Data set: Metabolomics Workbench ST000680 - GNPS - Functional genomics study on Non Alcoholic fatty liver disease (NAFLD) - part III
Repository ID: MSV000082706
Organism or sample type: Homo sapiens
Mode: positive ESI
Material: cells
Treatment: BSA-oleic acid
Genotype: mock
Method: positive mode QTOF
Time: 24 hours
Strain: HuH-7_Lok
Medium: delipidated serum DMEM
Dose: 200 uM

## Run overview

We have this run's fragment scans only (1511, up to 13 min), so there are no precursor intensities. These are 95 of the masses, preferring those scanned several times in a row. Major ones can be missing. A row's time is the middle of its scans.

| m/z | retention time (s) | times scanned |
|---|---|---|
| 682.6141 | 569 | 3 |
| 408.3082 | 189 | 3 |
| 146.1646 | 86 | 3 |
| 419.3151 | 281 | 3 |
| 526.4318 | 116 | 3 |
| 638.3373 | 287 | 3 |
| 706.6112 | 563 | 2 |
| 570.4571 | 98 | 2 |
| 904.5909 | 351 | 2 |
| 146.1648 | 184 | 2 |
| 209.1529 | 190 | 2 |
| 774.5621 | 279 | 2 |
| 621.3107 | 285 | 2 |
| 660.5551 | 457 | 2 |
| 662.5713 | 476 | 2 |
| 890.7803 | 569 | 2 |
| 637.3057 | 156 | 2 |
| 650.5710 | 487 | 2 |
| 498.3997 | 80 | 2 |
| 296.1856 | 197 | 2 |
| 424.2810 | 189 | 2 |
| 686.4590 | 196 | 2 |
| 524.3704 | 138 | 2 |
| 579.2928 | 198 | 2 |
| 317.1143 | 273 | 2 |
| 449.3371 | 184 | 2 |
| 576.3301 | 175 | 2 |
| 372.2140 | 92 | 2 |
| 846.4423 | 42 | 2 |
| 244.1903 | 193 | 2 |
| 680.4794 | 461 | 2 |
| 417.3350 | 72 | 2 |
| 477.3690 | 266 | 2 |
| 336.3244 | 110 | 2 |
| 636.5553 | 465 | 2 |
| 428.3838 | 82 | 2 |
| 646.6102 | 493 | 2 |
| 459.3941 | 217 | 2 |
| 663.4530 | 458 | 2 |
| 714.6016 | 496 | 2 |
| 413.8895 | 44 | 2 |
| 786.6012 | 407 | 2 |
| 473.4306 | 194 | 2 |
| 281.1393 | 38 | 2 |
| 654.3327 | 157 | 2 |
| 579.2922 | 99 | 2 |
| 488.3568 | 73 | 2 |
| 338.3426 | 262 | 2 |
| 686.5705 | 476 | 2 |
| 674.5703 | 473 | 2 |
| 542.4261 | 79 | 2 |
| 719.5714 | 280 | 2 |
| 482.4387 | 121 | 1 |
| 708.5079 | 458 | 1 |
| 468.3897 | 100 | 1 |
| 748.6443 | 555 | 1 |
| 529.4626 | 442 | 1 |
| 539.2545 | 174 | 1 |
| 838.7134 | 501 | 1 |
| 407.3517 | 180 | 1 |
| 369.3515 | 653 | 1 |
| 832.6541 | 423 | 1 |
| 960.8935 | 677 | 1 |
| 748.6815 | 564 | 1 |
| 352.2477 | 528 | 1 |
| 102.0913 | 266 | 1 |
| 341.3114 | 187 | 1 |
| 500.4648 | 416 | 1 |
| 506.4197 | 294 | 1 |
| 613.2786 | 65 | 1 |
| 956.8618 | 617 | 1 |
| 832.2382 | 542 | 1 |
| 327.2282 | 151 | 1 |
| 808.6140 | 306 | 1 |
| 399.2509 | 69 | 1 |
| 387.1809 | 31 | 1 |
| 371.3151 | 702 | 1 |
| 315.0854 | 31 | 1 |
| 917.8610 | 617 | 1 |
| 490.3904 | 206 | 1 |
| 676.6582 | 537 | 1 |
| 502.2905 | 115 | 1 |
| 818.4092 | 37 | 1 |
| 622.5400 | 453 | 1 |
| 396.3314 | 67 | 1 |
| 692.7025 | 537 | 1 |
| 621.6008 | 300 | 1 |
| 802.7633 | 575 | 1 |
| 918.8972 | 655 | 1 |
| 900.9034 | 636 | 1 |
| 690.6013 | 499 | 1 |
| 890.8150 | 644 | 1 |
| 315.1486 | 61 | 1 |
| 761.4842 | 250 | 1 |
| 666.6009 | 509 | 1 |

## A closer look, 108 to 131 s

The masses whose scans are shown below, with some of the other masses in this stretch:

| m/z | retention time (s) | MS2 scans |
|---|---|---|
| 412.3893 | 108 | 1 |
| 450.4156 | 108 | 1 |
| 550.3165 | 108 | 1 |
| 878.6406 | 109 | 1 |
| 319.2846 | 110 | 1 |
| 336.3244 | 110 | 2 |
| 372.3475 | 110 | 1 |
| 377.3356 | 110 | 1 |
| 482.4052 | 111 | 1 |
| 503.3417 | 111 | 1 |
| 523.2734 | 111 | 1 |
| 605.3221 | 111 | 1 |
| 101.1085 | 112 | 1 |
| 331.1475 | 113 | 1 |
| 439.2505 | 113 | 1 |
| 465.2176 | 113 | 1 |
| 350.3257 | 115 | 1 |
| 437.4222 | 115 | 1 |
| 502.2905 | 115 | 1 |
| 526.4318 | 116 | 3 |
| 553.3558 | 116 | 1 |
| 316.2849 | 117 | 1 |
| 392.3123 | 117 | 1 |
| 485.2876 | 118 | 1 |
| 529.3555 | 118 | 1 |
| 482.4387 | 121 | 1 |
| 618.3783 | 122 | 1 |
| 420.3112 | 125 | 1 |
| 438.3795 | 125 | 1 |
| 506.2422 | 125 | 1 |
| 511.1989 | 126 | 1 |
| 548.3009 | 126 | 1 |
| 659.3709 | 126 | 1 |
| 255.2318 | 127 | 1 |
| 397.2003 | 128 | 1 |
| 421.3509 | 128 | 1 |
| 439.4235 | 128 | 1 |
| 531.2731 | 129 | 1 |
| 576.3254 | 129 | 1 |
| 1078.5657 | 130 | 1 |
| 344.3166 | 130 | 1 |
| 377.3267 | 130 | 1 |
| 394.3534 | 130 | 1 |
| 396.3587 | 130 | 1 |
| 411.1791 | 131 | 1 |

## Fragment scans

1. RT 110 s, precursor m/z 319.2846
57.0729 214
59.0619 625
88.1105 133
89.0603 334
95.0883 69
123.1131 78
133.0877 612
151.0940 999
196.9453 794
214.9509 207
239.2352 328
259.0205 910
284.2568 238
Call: Best ion formula, uncertain: C18H39O4+. A better scan would help confirm this.

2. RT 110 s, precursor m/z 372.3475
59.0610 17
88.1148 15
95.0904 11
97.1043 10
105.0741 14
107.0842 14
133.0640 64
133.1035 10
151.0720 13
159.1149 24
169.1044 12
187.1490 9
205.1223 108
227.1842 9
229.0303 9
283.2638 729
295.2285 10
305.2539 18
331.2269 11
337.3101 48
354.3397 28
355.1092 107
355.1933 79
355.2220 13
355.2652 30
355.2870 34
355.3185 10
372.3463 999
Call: Tentatively 2-hexadecanoyloxyethyl-(2-hydroxyethyl)-dimethylazanium, CCCCCCCCCCCCCCCC(=O)OCC[N+](C)(C)CCO or a related isomer (C22H46NO3, [M]+). A better scan would help confirm this.

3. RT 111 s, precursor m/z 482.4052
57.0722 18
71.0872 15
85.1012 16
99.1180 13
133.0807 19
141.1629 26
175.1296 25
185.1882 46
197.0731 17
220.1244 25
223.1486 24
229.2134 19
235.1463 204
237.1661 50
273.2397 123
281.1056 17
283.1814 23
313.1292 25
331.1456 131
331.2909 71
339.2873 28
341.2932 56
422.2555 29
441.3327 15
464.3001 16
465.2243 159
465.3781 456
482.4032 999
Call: Losses from the precursor: NH3 to 465.3781. Best ion formula, uncertain: C25H56NO7+. A better scan would help confirm this.

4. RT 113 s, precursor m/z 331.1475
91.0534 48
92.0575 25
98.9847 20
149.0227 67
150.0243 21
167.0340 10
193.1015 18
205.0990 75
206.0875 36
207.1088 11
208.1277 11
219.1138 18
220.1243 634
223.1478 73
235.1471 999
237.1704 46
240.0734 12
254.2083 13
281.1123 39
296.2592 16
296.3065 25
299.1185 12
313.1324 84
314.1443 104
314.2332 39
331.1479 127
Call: Formula candidates: C18H23N2O2S+ 0.52. The first would be C18H22N2O2S as [M+H]+.

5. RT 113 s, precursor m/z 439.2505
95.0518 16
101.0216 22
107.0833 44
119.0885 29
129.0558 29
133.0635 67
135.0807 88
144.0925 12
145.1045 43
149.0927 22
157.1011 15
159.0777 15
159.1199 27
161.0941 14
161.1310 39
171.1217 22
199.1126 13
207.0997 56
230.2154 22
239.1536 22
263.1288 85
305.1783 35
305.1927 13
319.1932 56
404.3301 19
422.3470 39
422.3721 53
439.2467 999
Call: By mass alone: 157.1011 C12H13+, 135.0807 C9H11O+.

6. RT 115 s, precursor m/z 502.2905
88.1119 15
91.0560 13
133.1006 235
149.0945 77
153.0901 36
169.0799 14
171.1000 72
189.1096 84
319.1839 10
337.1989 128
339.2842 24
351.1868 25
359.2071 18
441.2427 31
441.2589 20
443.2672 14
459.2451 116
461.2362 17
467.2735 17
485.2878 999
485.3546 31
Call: Tentatively the lipid LPE 18:1 (C23H46NO7P, [M+Na]+). A better scan would help confirm this.

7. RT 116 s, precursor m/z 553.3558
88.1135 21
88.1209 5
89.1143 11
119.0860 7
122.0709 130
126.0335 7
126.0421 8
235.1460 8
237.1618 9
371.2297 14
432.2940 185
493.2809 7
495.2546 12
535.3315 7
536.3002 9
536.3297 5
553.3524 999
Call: By mass alone: 122.0709 C6H8N3+. Formula candidates: C26H50N4NaO7+ 0.14.

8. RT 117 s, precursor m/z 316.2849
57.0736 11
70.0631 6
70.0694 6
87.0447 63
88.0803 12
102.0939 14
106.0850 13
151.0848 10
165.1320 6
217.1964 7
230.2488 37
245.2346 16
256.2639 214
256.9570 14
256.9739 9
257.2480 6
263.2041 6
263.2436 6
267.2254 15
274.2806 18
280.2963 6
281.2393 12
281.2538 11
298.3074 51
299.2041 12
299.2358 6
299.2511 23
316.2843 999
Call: Losses from the precursor: C2H4O2 to 256.2639. Composition C18H38NO3+; not identified further. A better scan would help confirm this.

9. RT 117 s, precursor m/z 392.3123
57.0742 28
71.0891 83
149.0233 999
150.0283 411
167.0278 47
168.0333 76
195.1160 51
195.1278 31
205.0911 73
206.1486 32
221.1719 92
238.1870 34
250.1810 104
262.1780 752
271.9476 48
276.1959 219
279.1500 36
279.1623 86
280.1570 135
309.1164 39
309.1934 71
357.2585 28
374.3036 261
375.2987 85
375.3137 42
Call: Formula candidates: C22H43NNaO3+ 0.11.

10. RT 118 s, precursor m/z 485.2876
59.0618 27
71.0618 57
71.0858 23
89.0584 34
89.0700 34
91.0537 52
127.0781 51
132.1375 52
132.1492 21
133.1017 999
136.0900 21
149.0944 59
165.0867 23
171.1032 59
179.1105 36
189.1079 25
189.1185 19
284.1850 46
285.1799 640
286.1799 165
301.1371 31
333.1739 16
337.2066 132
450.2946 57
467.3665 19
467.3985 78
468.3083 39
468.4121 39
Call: By mass alone: 133.1017 C10H13+, 132.1375 C7H18NO+, 91.0537 C7H7+.

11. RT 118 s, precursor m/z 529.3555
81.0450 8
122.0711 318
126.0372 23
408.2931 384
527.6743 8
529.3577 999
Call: Likely formula C30H49N4O2S ([M]+, ion C30H49N4O2S+).
Structure candidates for C30H49N4O2S [M]+, most likely first:
0.14 CCCCCCCCC=CCCCCCCCC(=O)OCCc1sc[n+](Cc2cnc(C)nc2N)c1C (in silico)
0.86 not listed

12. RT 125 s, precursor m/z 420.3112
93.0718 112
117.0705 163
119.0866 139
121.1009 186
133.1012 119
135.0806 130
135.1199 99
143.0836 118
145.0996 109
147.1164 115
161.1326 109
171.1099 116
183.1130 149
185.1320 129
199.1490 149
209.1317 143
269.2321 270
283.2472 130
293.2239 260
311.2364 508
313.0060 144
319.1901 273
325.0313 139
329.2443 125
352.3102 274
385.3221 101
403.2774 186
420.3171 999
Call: By mass alone: 147.1164 C11H15+, 135.0806 C9H11O+, 133.1012 C10H13+, 121.1009 C9H13+, 117.0705 C9H9+.

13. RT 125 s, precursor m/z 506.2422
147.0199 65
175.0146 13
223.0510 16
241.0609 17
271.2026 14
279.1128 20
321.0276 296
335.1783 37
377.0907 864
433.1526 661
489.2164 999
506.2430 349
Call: Losses from the precursor: NH3 to 489.2164. Likely formula C23H38O7P2 ([M+NH4]+, ion C23H42NO7P2+).
Structure candidates for C23H38O7P2 [M+NH4]+, most likely first:
0.18 CC(C)(C)c1cc(C(C)(C)C)c(OP2OCC3(CO2)COP(=O)(O)OC3)c(C(C)(C)C)c1 (in silico)
0.82 not listed

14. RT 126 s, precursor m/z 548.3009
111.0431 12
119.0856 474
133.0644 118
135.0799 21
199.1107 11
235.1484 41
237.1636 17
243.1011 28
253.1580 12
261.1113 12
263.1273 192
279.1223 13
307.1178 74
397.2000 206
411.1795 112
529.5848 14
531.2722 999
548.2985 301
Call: Losses from the precursor: NH3 to 531.2722. Likely formula C33H38O6 ([M+NH4]+, ion C33H42NO6+).

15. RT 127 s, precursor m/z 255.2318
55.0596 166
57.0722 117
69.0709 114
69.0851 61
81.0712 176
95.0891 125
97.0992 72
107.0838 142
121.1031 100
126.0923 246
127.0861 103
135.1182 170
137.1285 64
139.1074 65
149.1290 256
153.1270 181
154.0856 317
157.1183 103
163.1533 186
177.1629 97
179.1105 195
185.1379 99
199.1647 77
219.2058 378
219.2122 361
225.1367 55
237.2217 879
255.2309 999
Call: Losses from the precursor: H2O to 237.2217. Composition C16H31O2+; not identified further.

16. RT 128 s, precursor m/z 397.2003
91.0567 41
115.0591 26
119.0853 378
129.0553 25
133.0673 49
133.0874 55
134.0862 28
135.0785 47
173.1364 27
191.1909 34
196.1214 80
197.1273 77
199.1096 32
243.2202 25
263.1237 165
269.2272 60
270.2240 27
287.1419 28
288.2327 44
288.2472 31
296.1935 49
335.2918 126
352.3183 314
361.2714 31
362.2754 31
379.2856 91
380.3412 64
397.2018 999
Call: Best ion formula, uncertain: C24H29O5+.

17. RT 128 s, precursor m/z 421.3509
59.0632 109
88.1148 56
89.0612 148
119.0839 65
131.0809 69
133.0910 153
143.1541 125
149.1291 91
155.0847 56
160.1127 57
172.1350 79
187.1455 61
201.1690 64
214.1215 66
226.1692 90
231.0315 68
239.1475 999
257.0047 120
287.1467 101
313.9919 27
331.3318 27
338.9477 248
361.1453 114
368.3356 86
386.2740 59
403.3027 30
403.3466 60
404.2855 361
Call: Best ion formula, uncertain: C23H49O6+. This ion alone may not settle the call.

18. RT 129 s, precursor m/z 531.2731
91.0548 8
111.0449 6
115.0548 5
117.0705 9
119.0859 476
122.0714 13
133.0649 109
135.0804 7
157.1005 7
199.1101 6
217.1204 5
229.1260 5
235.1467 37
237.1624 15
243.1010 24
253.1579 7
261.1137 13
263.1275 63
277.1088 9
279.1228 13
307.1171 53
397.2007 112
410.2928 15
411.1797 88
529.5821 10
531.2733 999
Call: Elutes with scan 14, and together they fit one molecule, C33H38O6, as [M+NH4]+ there and [M+H]+ here. That would make the ion C33H39O6+.

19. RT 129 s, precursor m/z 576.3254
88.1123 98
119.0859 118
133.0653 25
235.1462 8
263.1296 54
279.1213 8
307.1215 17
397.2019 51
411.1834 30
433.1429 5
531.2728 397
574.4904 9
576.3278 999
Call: By mass alone: 119.0859 C9H11+, 88.1123 C5H14N+.

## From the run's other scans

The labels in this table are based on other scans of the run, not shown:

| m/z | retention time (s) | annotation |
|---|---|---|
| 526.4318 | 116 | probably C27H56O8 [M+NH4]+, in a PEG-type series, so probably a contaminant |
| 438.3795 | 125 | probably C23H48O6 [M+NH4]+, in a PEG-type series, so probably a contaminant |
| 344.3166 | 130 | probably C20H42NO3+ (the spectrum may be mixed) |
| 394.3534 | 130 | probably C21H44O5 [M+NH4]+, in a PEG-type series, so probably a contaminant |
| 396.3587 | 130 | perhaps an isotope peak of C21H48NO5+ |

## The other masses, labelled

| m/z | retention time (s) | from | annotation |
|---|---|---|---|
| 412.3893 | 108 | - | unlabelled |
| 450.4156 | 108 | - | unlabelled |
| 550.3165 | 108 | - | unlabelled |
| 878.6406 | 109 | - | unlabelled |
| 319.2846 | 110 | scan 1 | tentatively C18H39O4+ |
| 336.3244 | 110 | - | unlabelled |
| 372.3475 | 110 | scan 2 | tentatively 2-hexadecanoyloxyethyl-(2-hydroxyethyl)-dimethylazanium or an isomer, C22H46NO3 [M]+ |
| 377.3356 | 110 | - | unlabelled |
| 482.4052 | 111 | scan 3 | tentatively C25H56NO7+, in a PEG-type series, so probably a contaminant |
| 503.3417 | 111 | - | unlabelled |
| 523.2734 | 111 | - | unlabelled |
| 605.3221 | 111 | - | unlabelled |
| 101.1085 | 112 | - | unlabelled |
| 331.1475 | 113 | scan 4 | unlabelled |
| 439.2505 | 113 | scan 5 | unlabelled |
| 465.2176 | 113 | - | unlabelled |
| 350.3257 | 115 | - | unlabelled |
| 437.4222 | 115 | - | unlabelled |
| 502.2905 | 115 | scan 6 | tentatively LPE 18:1, C23H46NO7P [M+Na]+ |
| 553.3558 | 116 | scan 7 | unlabelled |
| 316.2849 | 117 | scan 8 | probably C18H38NO3+ |
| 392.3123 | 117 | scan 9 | unlabelled |
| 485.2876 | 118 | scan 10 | unlabelled |
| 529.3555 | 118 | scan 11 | probably C30H49N4O2S [M]+ |
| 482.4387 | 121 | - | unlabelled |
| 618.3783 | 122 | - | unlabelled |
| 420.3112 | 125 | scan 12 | unlabelled |
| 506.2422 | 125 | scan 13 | probably C23H38O7P2 [M+NH4]+ |
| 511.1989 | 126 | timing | probably [M+Na]+ of the molecule that gives 506.2422 (C23H38O7P2) |
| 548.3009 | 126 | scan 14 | probably C33H38O6 [M+NH4]+ |
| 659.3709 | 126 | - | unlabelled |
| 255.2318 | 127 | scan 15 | probably C16H31O2+ |
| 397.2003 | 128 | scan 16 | tentatively C24H29O5+ |
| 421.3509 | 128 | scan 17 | tentatively C23H49O6+ |
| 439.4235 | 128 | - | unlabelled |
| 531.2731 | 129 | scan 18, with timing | probably [M+H]+ of the molecule that gives 548.3009 (C33H38O6) |
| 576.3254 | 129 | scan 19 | unlabelled |
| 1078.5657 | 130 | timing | probably [2M+NH4]+ of the molecule that gives 548.3009 (C33H38O6) |
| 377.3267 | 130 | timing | probably [M+H]+ of the molecule that gives 394.3534 (C21H44O5), in a PEG-type series, so probably a contaminant |
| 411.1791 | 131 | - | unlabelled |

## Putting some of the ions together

- At 125 s, 2 masses probably come from one molecule, C23H38O7P2: 506.2422 [M+NH4]+ and 511.1989 [M+Na]+.
- At 126 s, 3 masses probably come from one molecule, C33H38O6: 548.3009 [M+NH4]+, 531.2731 [M+H]+ and 1078.5657 [2M+NH4]+.
- At 130 s, 2 masses probably come from one molecule, C21H44O5, in a PEG-type series, so probably a contaminant: 394.3534 [M+NH4]+ and 377.3267 [M+H]+.